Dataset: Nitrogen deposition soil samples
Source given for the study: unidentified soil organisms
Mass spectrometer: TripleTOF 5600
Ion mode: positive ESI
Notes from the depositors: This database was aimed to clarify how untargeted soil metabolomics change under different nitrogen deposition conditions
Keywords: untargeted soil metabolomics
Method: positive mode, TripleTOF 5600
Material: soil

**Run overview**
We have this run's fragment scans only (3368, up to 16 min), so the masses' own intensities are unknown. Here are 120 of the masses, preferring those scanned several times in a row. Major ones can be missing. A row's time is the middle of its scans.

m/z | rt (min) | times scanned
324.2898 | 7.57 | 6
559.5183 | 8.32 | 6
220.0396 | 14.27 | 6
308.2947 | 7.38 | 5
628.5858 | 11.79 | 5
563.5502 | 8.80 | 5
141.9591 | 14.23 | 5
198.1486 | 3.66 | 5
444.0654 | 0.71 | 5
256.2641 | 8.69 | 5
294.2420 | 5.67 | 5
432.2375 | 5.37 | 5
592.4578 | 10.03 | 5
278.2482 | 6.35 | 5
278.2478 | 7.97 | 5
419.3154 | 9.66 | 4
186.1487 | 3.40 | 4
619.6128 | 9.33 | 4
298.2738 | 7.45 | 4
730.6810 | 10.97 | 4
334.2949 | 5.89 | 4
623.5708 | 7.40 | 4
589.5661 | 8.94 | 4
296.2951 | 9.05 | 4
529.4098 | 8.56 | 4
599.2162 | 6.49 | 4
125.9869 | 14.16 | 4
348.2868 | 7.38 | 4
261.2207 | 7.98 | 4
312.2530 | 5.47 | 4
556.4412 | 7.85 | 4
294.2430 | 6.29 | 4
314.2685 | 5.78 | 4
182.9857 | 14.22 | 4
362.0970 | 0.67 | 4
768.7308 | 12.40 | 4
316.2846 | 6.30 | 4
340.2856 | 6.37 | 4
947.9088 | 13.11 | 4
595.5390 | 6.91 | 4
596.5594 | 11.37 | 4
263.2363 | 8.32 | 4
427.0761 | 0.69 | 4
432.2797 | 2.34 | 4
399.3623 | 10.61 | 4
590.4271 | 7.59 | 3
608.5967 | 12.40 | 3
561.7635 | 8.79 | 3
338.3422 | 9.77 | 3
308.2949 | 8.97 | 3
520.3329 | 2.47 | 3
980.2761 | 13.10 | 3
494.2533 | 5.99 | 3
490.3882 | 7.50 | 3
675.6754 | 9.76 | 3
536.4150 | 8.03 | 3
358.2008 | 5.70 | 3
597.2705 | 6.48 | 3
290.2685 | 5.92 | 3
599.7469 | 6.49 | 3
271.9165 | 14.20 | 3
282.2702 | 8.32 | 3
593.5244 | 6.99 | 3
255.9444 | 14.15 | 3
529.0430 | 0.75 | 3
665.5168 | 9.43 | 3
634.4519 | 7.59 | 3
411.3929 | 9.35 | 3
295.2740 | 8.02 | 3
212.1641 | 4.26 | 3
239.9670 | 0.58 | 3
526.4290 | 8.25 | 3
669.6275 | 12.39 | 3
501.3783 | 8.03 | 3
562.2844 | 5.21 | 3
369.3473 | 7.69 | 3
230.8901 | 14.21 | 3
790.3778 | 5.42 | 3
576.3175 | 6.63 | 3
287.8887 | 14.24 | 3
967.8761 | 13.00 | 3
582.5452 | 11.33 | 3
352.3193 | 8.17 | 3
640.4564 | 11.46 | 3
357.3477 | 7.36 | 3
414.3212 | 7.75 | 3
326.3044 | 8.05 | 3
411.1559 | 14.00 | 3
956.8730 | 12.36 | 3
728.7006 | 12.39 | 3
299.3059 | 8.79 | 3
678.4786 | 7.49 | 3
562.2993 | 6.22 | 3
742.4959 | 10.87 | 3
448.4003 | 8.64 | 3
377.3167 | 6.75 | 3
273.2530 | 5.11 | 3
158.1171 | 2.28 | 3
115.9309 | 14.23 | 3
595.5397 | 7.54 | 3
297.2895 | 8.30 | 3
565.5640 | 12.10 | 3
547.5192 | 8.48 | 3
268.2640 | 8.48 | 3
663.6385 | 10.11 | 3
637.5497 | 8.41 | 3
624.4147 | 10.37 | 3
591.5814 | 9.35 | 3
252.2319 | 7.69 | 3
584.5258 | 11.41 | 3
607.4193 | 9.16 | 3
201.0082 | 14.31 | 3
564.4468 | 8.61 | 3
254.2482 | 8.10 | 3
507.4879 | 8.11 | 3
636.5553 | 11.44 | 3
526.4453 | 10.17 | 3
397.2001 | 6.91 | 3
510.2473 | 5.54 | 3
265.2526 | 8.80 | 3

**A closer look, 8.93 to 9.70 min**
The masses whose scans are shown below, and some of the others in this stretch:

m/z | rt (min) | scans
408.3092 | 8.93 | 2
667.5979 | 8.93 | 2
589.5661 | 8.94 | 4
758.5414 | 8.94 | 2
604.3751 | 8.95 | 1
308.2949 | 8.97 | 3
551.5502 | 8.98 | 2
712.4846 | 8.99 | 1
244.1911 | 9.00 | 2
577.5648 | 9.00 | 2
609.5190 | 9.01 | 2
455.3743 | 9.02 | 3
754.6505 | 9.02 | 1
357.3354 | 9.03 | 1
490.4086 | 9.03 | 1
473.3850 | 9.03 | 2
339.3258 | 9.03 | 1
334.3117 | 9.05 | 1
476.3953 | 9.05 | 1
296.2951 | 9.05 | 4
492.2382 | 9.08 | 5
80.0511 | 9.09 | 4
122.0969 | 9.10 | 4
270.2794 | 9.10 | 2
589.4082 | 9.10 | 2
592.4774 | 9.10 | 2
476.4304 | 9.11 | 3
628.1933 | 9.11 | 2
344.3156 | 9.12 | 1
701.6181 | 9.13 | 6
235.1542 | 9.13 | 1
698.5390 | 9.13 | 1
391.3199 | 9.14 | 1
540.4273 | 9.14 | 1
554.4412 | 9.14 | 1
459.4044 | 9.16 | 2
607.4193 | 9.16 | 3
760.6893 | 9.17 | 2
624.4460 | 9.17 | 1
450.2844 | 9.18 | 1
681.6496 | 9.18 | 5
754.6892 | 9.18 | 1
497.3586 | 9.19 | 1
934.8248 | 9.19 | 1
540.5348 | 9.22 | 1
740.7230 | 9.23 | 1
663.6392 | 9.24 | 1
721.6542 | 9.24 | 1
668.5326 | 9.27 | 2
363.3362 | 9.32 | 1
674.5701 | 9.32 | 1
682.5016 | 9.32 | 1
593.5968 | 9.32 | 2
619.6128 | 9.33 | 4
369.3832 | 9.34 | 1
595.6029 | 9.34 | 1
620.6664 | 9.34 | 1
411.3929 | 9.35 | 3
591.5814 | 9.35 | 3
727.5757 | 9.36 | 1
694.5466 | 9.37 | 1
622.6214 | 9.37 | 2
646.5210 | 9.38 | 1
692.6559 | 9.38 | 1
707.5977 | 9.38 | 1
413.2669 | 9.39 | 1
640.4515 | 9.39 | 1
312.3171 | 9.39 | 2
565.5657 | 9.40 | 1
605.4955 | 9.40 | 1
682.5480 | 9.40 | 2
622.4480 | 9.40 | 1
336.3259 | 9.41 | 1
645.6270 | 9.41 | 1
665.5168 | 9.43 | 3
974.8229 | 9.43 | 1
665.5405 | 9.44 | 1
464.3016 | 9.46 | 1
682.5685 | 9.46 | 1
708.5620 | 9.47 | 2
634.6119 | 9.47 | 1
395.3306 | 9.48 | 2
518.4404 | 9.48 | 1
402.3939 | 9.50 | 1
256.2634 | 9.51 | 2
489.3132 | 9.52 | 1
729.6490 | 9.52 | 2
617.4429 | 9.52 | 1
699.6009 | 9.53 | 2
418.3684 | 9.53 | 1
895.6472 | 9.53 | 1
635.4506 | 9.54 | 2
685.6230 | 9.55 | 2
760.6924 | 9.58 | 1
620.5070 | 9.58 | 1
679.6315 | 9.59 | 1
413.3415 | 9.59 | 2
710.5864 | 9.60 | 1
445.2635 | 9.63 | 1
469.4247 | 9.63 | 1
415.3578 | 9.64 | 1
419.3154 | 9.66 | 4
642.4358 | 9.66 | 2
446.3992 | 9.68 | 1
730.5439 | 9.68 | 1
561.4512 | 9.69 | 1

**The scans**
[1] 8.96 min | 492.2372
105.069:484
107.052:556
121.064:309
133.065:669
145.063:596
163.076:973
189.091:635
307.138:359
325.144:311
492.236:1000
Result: The ion is C29H34NO6+.
Peak assignments: 105.069 C8H9+ | 121.064 C8H9O+ | 133.065 C9H9O+ | 163.076 C10H11O2+ | 189.091 C12H13O2+ | 325.144 C20H21O4+ | 492.236 C29H34NO6+ precursor

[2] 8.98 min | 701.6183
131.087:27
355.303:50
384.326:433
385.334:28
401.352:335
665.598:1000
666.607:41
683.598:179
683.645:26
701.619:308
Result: [M+H]+ of C44H80N2O4; a weak lead is CCCCCCC(O)CCCCCCCCCCC(=O)NCc1cccc(CNC(=O)CCCCCCCCCCC(O)CCCCCC)c1 or something close to it.
Peak assignments: 355.303 C25H39O+ | 384.326 C26H42NO+ | 401.352 C26H45N2O+ | 665.598 C44H77N2O2+ (2 H2O lost) | 701.619 C44H81N2O4+ precursor

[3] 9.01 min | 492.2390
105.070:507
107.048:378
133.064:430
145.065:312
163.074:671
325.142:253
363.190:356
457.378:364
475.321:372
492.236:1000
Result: The ion is C29H34NO6+. This scan alone may not settle the call.

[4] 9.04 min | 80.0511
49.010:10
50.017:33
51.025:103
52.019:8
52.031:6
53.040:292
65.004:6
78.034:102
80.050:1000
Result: The ion is C5H6N+.

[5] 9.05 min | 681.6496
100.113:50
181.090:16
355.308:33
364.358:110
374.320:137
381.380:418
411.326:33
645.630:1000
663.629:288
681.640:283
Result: Likely formula C42H84N2O4 ([M+H]+, ion C42H85N2O4+). Class: Fatty Acyls.
Peak assignments: 100.113 C6H14N+ | 364.358 C24H46NO+ | 645.630 C42H81N2O2+ (2 H2O lost)
Candidates for C42H84N2O4 [M+H]+, with the chance of each: CCCCCCC(O)CCCCCCCCCCC(=O)NCCCCCCNC(=O)CCCCCCCCCCC(O)CCCCCC 46% | CCCCCCCCC(O)CCCCCCCCC(=O)NCCCCCCNC(=O)CCCCCCCCC(O)CCCCCCCC 5% | not listed 49%

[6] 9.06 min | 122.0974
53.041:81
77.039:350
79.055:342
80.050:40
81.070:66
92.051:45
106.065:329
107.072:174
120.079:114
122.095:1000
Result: Likely formula C8H11N ([M+H]+, ion C8H12N+).
Peak assignments: 77.039 C6H5+ (C2H7N lost) | 79.055 C6H7+ (C2H5N lost) | 80.050 C5H6N+ (C3H6 lost) | 81.070 C6H9+ (C2H3N lost) | 92.051 C6H6N+ (C2H6 lost) | 106.065 C7H8N+ (CH4 lost) | 122.095 C8H12N+ precursor
Candidates for C8H11N [M+H]+, with the chance of each: 2,4,6-Trimethylpyridine, Cc1cc(C)nc(C)c1 28% | 2,3,6-trimethylpyridine, Cc1ccc(C)c(C)n1 6% | 2,3,5-Trimethylpyridine, Cc1cnc(C)c(C)c1 4% | not listed 62%

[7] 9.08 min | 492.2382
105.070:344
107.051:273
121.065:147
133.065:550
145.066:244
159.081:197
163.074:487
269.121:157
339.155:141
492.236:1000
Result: The ion is C29H34NO6+.
Peak assignments: 105.070 C8H9+ | 121.065 C8H9O+ | 133.065 C9H9O+ | 159.081 C11H11O+ | 163.074 C10H11O2+ | 492.236 C29H34NO6+ precursor

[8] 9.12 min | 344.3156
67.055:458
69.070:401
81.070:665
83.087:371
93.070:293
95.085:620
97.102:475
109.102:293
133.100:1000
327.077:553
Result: The ion is C20H42NO3+.
Peak assignments: 67.055 C5H7+ | 69.070 C5H9+ | 81.070 C6H9+ | 83.087 C6H11+ | 93.070 C7H9+ | 95.085 C7H11+ | 97.102 C7H13+ | 109.102 C8H13+

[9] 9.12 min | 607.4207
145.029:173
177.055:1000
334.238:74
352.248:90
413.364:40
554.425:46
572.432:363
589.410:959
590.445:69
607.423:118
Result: Likely formula C35H58O8 ([M+H]+, ion C35H59O8+). Class: Cinnamic acids and derivatives.
Peak assignments: 145.029 C9H5O2+ | 177.055 C10H9O3+ | 413.364 C25H49O4+ | 589.410 C35H57O7+ (H2O lost) | 607.423 C35H59O8+ precursor
Candidates for C35H58O8 [M+H]+, with the chance of each: COc1cc(C=CC(=O)OCC(O)COC(=O)CCCCCCCCCCCCCCCCCCCCCO)ccc1O (in silico) 13% | COc1cc(C=CC(=O)OCCCCCCCCCCCCCCCCCCCCCC(=O)OCC(O)CO)ccc1O (in silico) 9% | not listed 78%

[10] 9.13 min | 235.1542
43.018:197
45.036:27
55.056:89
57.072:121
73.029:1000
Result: Likely formula C11H22O5 ([M+H]+, ion C11H23O5+).
Peak assignments: 43.018 C2H3O+ | 55.056 C4H7+ | 73.029 C3H5O2+
Candidates for C11H22O5 [M+H]+, with the chance of each: 3-[2-(2-butoxyethoxy)ethoxy]propanoic acid, CCCCOCCOCCOCCC(=O)O 15% | 2-methyl-6-pentoxyoxane-3,4,5-triol, CCCCCOC1OC(C)C(O)C(O)C1O 3% | not listed 82%

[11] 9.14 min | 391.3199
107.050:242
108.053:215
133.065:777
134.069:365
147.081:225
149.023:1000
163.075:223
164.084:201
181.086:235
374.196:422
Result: No confident match or formula.

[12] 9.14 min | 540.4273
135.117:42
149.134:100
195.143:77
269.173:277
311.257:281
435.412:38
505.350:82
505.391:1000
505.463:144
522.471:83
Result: Best ion formula, uncertain: C31H58NO6+.
Peak assignments: 135.117 C10H15+ | 269.173 C15H25O4+ | 311.257 C19H35O3+ | 505.391 C31H53O5+ (H2O + NH3 lost)

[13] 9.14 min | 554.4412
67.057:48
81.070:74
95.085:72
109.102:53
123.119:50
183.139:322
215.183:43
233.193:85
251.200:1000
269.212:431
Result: Likely formula C32H56O6 ([M+NH4]+, ion C32H60NO6+).
Peak assignments: 81.070 C6H9+ | 95.085 C7H11+ | 109.102 C8H13+ | 183.139 C11H19O2+ | 251.200 C16H27O2+ | 269.212 C16H29O3+

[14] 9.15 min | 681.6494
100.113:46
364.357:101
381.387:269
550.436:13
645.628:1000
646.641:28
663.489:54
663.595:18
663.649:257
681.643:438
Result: Likely formula C42H84N2O4 ([M+H]+, ion C42H85N2O4+).
Peak assignments: 100.113 C6H14N+ | 364.357 C24H46NO+ | 381.387 C24H49N2O+ | 645.628 C42H81N2O2+ (2 H2O lost) | 681.643 C42H85N2O4+ precursor
Candidates for C42H84N2O4 [M+H]+, with the chance of each: CCCCCCC(O)CCCCCCCCCCC(=O)NCCCCCCNC(=O)CCCCCCCCCCC(O)CCCCCC 46% | CCCCCCCCC(O)CCCCCCCCC(=O)NCCCCCCNC(=O)CCCCCCCCC(O)CCCCCCCC 5% | not listed 49%

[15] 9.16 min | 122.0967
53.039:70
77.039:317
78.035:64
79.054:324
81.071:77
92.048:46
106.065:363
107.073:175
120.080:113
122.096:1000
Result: Likely formula C8H11N ([M+H]+, ion C8H12N+).
Peak assignments: 53.039 C4H5+ (C4H7N lost) | 77.039 C6H5+ (C2H7N lost) | 78.035 C5H4N+ (C3H8 lost) | 79.054 C6H7+ (C2H5N lost) | 81.071 C6H9+ (C2H3N lost) | 92.048 C6H6N+ (C2H6 lost) | 106.065 C7H8N+ (CH4 lost) | 122.096 C8H12N+ precursor
Candidates for C8H11N [M+H]+, with the chance of each: 2,4,6-Trimethylpyridine, Cc1cc(C)nc(C)c1 28% | 2,3,6-trimethylpyridine, Cc1ccc(C)c(C)n1 6% | 2,3,5-Trimethylpyridine, Cc1cnc(C)c(C)c1 4% | not listed 62%

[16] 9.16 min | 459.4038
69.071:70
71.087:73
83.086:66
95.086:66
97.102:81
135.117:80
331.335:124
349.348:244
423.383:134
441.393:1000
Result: Likely the lipid MG 24:0;O (C27H54O5, [M+H]+).
Peak assignments: 69.071 C5H9+ | 71.087 C5H11+ | 83.086 C6H11+ | 95.086 C7H11+ | 97.102 C7H13+ | 135.117 C10H15+ | 331.335 C24H43+ | 349.348 C24H45O+ | 423.383 C27H51O3+ (2 H2O lost) | 441.393 C27H53O4+ (H2O lost)

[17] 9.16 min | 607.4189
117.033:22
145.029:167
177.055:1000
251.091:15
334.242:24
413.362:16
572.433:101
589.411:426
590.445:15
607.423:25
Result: Likely formula C35H58O8 ([M+H]+, ion C35H59O8+).
Peak assignments: 145.029 C9H5O2+ | 177.055 C10H9O3+ | 589.411 C35H57O7+ (H2O lost) | 607.423 C35H59O8+ precursor
Candidates for C35H58O8 [M+H]+, with the chance of each: COc1cc(C=CC(=O)OCC(O)COC(=O)CCCCCCCCCCCCCCCCCCCCCO)ccc1O (in silico) 13% | COc1cc(C=CC(=O)OCCCCCCCCCCCCCCCCCCCCCC(=O)OCC(O)CO)ccc1O (in silico) 9% | not listed 78%

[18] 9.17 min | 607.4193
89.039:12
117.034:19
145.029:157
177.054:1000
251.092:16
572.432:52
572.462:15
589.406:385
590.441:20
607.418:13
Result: Likely formula C35H58O8 ([M+H]+, ion C35H59O8+).
Peak assignments: 145.029 C9H5O2+ | 177.054 C10H9O3+ | 607.418 C35H59O8+ precursor
Candidates for C35H58O8 [M+H]+, with the chance of each: COc1cc(C=CC(=O)OCC(O)COC(=O)CCCCCCCCCCCCCCCCCCCCCO)ccc1O (in silico) 13% | COc1cc(C=CC(=O)OCCCCCCCCCCCCCCCCCCCCCC(=O)OCC(O)CO)ccc1O (in silico) 9% | not listed 78%

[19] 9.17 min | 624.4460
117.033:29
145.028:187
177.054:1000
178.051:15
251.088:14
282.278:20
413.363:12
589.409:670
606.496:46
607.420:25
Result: Elutes with scan 9, and together they fit one molecule, C35H58O8, as [M+H]+ there and [M+NH4]+ here. That would make the ion C35H62NO8+.
Peak assignments: 145.028 C9H5O2+ | 177.054 C10H9O3+ | 589.409 C35H57O7+ (H2O + NH3 lost)
Candidates for C35H58O8 [M+NH4]+, with the chance of each: COc1cc(C=CC(=O)OCC(O)COC(=O)CCCCCCCCCCCCCCCCCCCCCO)ccc1O (in silico) 11% | COc1cc(C=CC(=O)OCCCCCCCCCCCCCCCCCCCCCC(=O)OCC(O)CO)ccc1O (in silico) 5% | not listed 84%

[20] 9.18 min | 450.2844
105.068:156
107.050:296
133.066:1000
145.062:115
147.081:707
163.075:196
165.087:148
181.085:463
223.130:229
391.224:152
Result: Likely formula C25H36O6 ([M+NH4]+, ion C25H40NO6+). Class: Benzene and substituted derivatives.
Peak assignments: 107.050 C7H7O+ | 133.066 C9H9O+ | 147.081 C10H11O+ | 163.075 C10H11O2+ | 181.085 C10H13O3+

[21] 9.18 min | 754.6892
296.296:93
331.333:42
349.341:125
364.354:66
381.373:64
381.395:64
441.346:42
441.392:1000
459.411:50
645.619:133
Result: Best ion formula, uncertain: C46H92NO6+.
Peak assignments: 296.296 C19H38NO+ | 381.373 C25H49O2+ | 441.392 C27H53O4+ | 645.619 C43H81O3+

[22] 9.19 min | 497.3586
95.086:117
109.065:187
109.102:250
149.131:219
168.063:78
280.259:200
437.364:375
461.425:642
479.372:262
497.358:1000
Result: Appears at about the same time as scan 16, and together they fit one molecule, C27H54O5, as [M+H]+ there and [M+K]+ here. That would make the ion C27H54KO5+.

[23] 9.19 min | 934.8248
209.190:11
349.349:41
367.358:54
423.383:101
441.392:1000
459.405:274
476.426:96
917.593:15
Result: Elutes with scan 16, and the two masses fit one molecule, C27H54O5, as [M+H]+ there and [2M+NH4]+ here. A weak lead: MG 24:0;O, C27H54O5, [2M+NH4]+. Another ion of the same compound would help confirm this.
Peak assignments: 349.349 C24H45O+ | 367.358 C24H47O2+ | 423.383 C27H51O3+ | 441.392 C27H53O4+ | 459.405 C27H55O5+ | 476.426 C34H54N+

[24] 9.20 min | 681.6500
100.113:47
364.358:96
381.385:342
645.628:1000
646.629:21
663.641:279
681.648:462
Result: The ion is C42H85N2O4+.
Peak assignments: 100.113 C6H14N+ | 364.358 C24H46NO+ | 381.385 C24H49N2O+ | 645.628 C42H81N2O2+ (2 H2O lost) | 663.641 C42H83N2O3+ (H2O lost) | 681.648 C42H85N2O4+ precursor

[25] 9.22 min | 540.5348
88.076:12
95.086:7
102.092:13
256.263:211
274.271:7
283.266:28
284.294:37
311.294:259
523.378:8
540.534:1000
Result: The ion is C34H70NO3+.
Peak assignments: 88.076 C4H10NO+ | 102.092 C5H12NO+ | 256.263 C16H34NO+ | 283.266 C18H35O2+ | 284.294 C18H38NO+ | 311.294 C20H39O2+ | 540.534 C34H70NO3+ precursor

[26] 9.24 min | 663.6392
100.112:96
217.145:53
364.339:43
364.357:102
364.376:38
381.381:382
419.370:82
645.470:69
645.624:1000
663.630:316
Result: Best ion formula, uncertain: C42H83N2O3+. Another ion of the same compound would help confirm this.

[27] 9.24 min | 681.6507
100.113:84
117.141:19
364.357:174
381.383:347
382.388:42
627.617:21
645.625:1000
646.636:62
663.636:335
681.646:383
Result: Likely formula C42H84N2O4 ([M+H]+, ion C42H85N2O4+).
Peak assignments: 100.113 C6H14N+ | 364.357 C24H46NO+ | 381.383 C24H49N2O+ | 645.625 C42H81N2O2+ (2 H2O lost) | 663.636 C42H83N2O3+ (H2O lost) | 681.646 C42H85N2O4+ precursor
Candidates for C42H84N2O4 [M+H]+, with the chance of each: CCCCCCC(O)CCCCCCCCCCC(=O)NCCCCCCNC(=O)CCCCCCCCCCC(O)CCCCCC 46% | CCCCCCCCC(O)CCCCCCCCC(=O)NCCCCCCNC(=O)CCCCCCCCC(O)CCCCCCCC 5% | not listed 49%

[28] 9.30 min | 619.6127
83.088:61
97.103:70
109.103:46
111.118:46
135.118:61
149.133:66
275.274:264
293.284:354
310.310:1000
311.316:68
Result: The ion is C40H79N2O2+.
Peak assignments: 109.103 C8H13+ | 111.118 C8H15+ | 135.118 C10H15+ | 149.133 C11H17+ | 275.274 C20H35+ | 293.284 C20H37O+ | 310.310 C20H40NO+

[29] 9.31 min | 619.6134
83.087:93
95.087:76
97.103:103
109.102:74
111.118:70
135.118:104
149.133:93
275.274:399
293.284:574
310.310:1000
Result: The ion is C40H79N2O2+.
Peak assignments: 109.102 C8H13+ | 111.118 C8H15+ | 135.118 C10H15+ | 149.133 C11H17+ | 275.274 C20H35+ | 293.284 C20H37O+ | 310.310 C20H40NO+

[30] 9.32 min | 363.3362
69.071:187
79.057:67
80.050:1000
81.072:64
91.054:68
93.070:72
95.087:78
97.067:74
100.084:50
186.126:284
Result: Ranked ion formulas (unconfirmed): C23H43N2O+, score 0.65. Top candidate: [M+H]+ of C23H42N2O. Assuming C23H43N2O+: assigned ions: 186.126 C13H16N+, 95.087 C7H11+, 93.070 C7H9+, 91.054 C7H7+, 80.050 C5H6N+, 69.071 C5H9+.

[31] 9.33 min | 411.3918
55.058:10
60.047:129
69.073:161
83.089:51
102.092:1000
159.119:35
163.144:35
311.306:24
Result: The ion is C25H51N2O2+.
Peak assignments: 102.092 C5H12NO+

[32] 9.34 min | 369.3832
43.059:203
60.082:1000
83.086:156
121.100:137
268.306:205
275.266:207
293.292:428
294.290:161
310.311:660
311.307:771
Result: Best ion formula, uncertain: C23H49N2O+.
Peak assignments: 60.082 C3H10N+ | 83.086 C6H11+ | 121.100 C9H13+ | 310.311 C20H40NO+ (C3H9N lost) | 311.307 C19H39N2O+ (C4H10 lost)

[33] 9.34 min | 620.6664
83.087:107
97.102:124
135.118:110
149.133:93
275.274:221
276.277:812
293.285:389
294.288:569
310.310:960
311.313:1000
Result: Low-mass fragments fit 149.133 C11H17+, 135.118 C10H15+, 97.102 C7H13+.

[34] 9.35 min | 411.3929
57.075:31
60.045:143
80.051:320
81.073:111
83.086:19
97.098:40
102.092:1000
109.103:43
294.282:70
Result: The ion is C25H51N2O2+.
Peak assignments: 60.045 C2H6NO+ | 80.051 C5H6N+ | 102.092 C5H12NO+ | 109.103 C8H13+ | 294.282 C19H36NO+

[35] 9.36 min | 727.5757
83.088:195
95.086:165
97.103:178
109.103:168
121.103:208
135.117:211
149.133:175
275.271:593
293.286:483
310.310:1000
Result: Low-mass fragments fit 149.133 C11H17+, 135.117 C10H15+, 97.103 C7H13+, 95.086 C7H11+.

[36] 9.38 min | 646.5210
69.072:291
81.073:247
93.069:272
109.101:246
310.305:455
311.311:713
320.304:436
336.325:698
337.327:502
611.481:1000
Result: Not annotated.

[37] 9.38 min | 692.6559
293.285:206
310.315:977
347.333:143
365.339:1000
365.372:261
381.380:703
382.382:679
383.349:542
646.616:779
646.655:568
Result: Best ion formula, uncertain: C44H86NO4+.
Peak assignments: 293.285 C20H37O+ | 347.333 C24H43O+ | 365.339 C24H45O2+ | 646.616 C42H80NO3+ (C2H6O lost) | 646.655 C43H84NO2+ (CH2O2 lost)

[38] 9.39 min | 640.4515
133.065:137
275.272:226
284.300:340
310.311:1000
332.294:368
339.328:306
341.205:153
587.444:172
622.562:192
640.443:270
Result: Unknown.

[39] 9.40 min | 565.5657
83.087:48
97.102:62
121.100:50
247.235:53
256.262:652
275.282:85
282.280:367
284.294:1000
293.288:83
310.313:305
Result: The ion is C36H73N2O2+.
Peak assignments: 83.087 C6H11+ | 97.102 C7H13+ | 256.262 C16H34NO+ | 282.280 C18H36NO+ | 284.294 C18H38NO+ | 310.313 C20H40NO+
Candidates for C36H72N2O2 [M+H]+, with the chance of each: CCCCCCCCCCCCCCCCCC(=O)NC(C)NC(=O)CCCCCCCCCCCCCCC (in silico) 15% | not listed 85%

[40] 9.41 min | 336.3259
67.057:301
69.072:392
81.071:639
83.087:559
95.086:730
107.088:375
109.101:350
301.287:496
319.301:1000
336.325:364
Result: The ion is C22H42NO+.
Peak assignments: 83.087 C6H11+ | 95.086 C7H11+ | 109.101 C8H13+ | 301.287 C22H37+ (H2O + NH3 lost) | 319.301 C22H39O+ (NH3 lost) | 336.325 C22H42NO+ precursor

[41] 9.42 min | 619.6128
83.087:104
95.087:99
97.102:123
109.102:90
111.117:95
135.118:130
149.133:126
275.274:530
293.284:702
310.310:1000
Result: The ion is C40H79N2O2+.
Peak assignments: 83.087 C6H11+ | 95.087 C7H11+ | 97.102 C7H13+ | 109.102 C8H13+ | 111.117 C8H15+ | 135.118 C10H15+ | 149.133 C11H17+ | 275.274 C20H35+ | 293.284 C20H37O+ | 310.310 C20H40NO+

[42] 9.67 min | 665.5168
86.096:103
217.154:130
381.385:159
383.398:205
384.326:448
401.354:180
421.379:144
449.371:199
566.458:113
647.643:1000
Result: Low-mass fragments fit 86.096 C5H12N+.

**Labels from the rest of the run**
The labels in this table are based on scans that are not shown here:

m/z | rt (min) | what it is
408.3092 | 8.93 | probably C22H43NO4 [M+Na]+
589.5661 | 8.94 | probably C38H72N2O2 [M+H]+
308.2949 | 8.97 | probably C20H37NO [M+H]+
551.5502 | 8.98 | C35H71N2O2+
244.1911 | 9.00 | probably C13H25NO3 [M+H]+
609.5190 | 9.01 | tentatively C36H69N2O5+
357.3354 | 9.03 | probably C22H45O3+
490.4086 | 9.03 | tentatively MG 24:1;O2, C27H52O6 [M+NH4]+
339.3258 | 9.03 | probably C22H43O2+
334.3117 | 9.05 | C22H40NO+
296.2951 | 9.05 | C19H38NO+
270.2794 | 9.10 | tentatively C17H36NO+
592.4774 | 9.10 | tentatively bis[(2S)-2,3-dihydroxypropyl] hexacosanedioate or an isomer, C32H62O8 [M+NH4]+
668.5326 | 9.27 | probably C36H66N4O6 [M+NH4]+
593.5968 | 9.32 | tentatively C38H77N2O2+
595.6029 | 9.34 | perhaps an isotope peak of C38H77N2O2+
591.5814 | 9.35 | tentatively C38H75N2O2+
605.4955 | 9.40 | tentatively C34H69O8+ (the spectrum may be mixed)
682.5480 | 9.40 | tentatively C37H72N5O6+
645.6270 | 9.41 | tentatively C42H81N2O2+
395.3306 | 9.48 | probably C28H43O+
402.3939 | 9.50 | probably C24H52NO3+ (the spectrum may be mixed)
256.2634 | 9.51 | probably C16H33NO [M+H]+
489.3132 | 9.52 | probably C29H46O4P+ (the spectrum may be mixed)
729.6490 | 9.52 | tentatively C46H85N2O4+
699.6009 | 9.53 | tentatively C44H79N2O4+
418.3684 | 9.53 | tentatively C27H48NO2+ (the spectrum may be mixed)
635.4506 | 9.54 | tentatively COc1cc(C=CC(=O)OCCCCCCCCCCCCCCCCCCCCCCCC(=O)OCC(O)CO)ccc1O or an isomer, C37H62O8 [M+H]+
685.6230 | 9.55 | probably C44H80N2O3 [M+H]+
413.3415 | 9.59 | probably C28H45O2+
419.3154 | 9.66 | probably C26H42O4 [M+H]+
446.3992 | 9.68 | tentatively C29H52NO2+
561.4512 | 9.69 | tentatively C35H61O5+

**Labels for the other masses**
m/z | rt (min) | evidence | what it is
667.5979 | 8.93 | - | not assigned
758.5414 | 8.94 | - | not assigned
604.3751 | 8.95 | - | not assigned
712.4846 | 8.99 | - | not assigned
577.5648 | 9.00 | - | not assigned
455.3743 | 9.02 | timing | probably [M+H-H2O]+ of the molecule that gives 490.4086 (tentatively MG 24:1;O2)
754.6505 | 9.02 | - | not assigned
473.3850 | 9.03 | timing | probably [M+H]+ of the molecule that gives 490.4086 (tentatively MG 24:1;O2)
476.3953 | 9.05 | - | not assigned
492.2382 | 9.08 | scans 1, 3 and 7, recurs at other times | C29H34NO6+ (perhaps background, or a peak's tail)
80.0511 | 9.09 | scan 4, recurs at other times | probably C5H6N+ (perhaps background, or a peak's tail)
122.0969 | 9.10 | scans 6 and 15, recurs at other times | probably C8H11N [M+H]+ (perhaps background, or a peak's tail)
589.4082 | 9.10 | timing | probably [M+H-H2O]+ of the molecule that gives 607.4193 (C35H58O8)
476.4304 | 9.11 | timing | probably [M+NH4]+ of the molecule that gives 459.4044 (likely MG 24:0;O)
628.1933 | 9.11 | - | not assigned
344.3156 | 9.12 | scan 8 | C20H42NO3+
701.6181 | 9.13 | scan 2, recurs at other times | tentatively CCCCCCC(O)CCCCCCCCCCC(=O)NCc1cccc(CNC(=O)CCCCCCCCCCC(O)CCCCCC)c1 or an isomer, C44H80N2O4 [M+H]+, usually a lab contaminant (perhaps background, or a peak's tail)
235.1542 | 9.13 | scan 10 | probably C11H22O5 [M+H]+
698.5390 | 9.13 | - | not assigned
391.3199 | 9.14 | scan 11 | not assigned
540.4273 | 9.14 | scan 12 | tentatively C31H58NO6+
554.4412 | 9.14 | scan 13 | probably C32H56O6 [M+NH4]+
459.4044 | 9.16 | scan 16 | likely MG 24:0;O, C27H54O5 [M+H]+
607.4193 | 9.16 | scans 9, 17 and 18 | probably C35H58O8 [M+H]+
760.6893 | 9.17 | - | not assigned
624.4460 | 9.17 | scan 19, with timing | probably [M+NH4]+ of the molecule that gives 607.4193 (C35H58O8)
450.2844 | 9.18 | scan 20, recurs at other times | probably C25H36O6 [M+NH4]+ (perhaps background, or a peak's tail)
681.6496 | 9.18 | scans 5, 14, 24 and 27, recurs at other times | probably C42H84N2O4 [M+H]+ (perhaps background, or a peak's tail)
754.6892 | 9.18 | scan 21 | tentatively C46H92NO6+
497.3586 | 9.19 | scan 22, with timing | probably [M+K]+ of the molecule that gives 459.4044 (likely MG 24:0;O)
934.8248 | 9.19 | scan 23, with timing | probably [2M+NH4]+ of the molecule that gives 459.4044 (likely MG 24:0;O)
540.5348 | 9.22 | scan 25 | C34H70NO3+
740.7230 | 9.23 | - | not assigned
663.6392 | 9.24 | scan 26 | tentatively C42H83N2O3+
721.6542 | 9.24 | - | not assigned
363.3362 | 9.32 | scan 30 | not assigned
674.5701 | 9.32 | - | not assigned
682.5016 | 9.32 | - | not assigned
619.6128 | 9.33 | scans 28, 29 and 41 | C40H79N2O2+
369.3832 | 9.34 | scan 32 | tentatively C23H49N2O+
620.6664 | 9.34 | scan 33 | not assigned
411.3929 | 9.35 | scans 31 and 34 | C25H51N2O2+
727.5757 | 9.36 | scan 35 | not assigned
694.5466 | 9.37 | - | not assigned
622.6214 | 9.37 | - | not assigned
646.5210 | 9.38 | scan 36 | not assigned
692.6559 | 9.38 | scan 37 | tentatively C44H86NO4+
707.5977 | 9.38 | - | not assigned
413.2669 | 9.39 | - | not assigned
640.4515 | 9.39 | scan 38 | not assigned
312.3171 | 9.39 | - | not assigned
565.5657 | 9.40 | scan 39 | C36H73N2O2+
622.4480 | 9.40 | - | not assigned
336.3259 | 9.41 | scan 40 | C22H42NO+
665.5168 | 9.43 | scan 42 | not assigned
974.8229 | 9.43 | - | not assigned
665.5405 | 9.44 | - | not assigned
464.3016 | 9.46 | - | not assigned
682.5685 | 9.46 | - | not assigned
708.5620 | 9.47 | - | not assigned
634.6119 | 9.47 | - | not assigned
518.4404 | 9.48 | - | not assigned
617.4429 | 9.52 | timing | probably [M+H-H2O]+ of the molecule that gives 635.4506 (C37H62O8)
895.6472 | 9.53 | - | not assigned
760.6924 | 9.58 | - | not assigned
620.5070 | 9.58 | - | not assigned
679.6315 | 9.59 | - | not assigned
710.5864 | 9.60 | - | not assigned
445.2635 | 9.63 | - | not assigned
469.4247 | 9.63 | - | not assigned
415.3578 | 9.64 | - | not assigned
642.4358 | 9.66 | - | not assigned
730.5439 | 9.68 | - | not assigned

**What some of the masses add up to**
- At 9.03 min, 3 masses probably come from one molecule, tentatively MG 24:1;O2 (C27H52O6): 490.4086 [M+NH4]+, 473.3850 [M+H]+ and 455.3743 [M+H-H2O]+.
- At 9.16 min, 4 masses probably come from one molecule, likely MG 24:0;O (C27H54O5): 459.4044 [M+H]+, 476.4304 [M+NH4]+, 497.3586 [M+K]+ and 934.8248 [2M+NH4]+.
- At 9.16 min, 3 masses probably come from one molecule, C35H58O8: 607.4193 [M+H]+, 624.4460 [M+NH4]+ and 589.4082 [M+H-H2O]+.
- At 9.54 min, 2 masses probably come from one molecule, tentatively COc1cc(C=CC(=O)OCCCCCCCCCCCCCCCCCCCCCCCC(=O)OCC(O)CO)ccc1O or an isomer (C37H62O8): 635.4506 [M+H]+ and 617.4429 [M+H-H2O]+.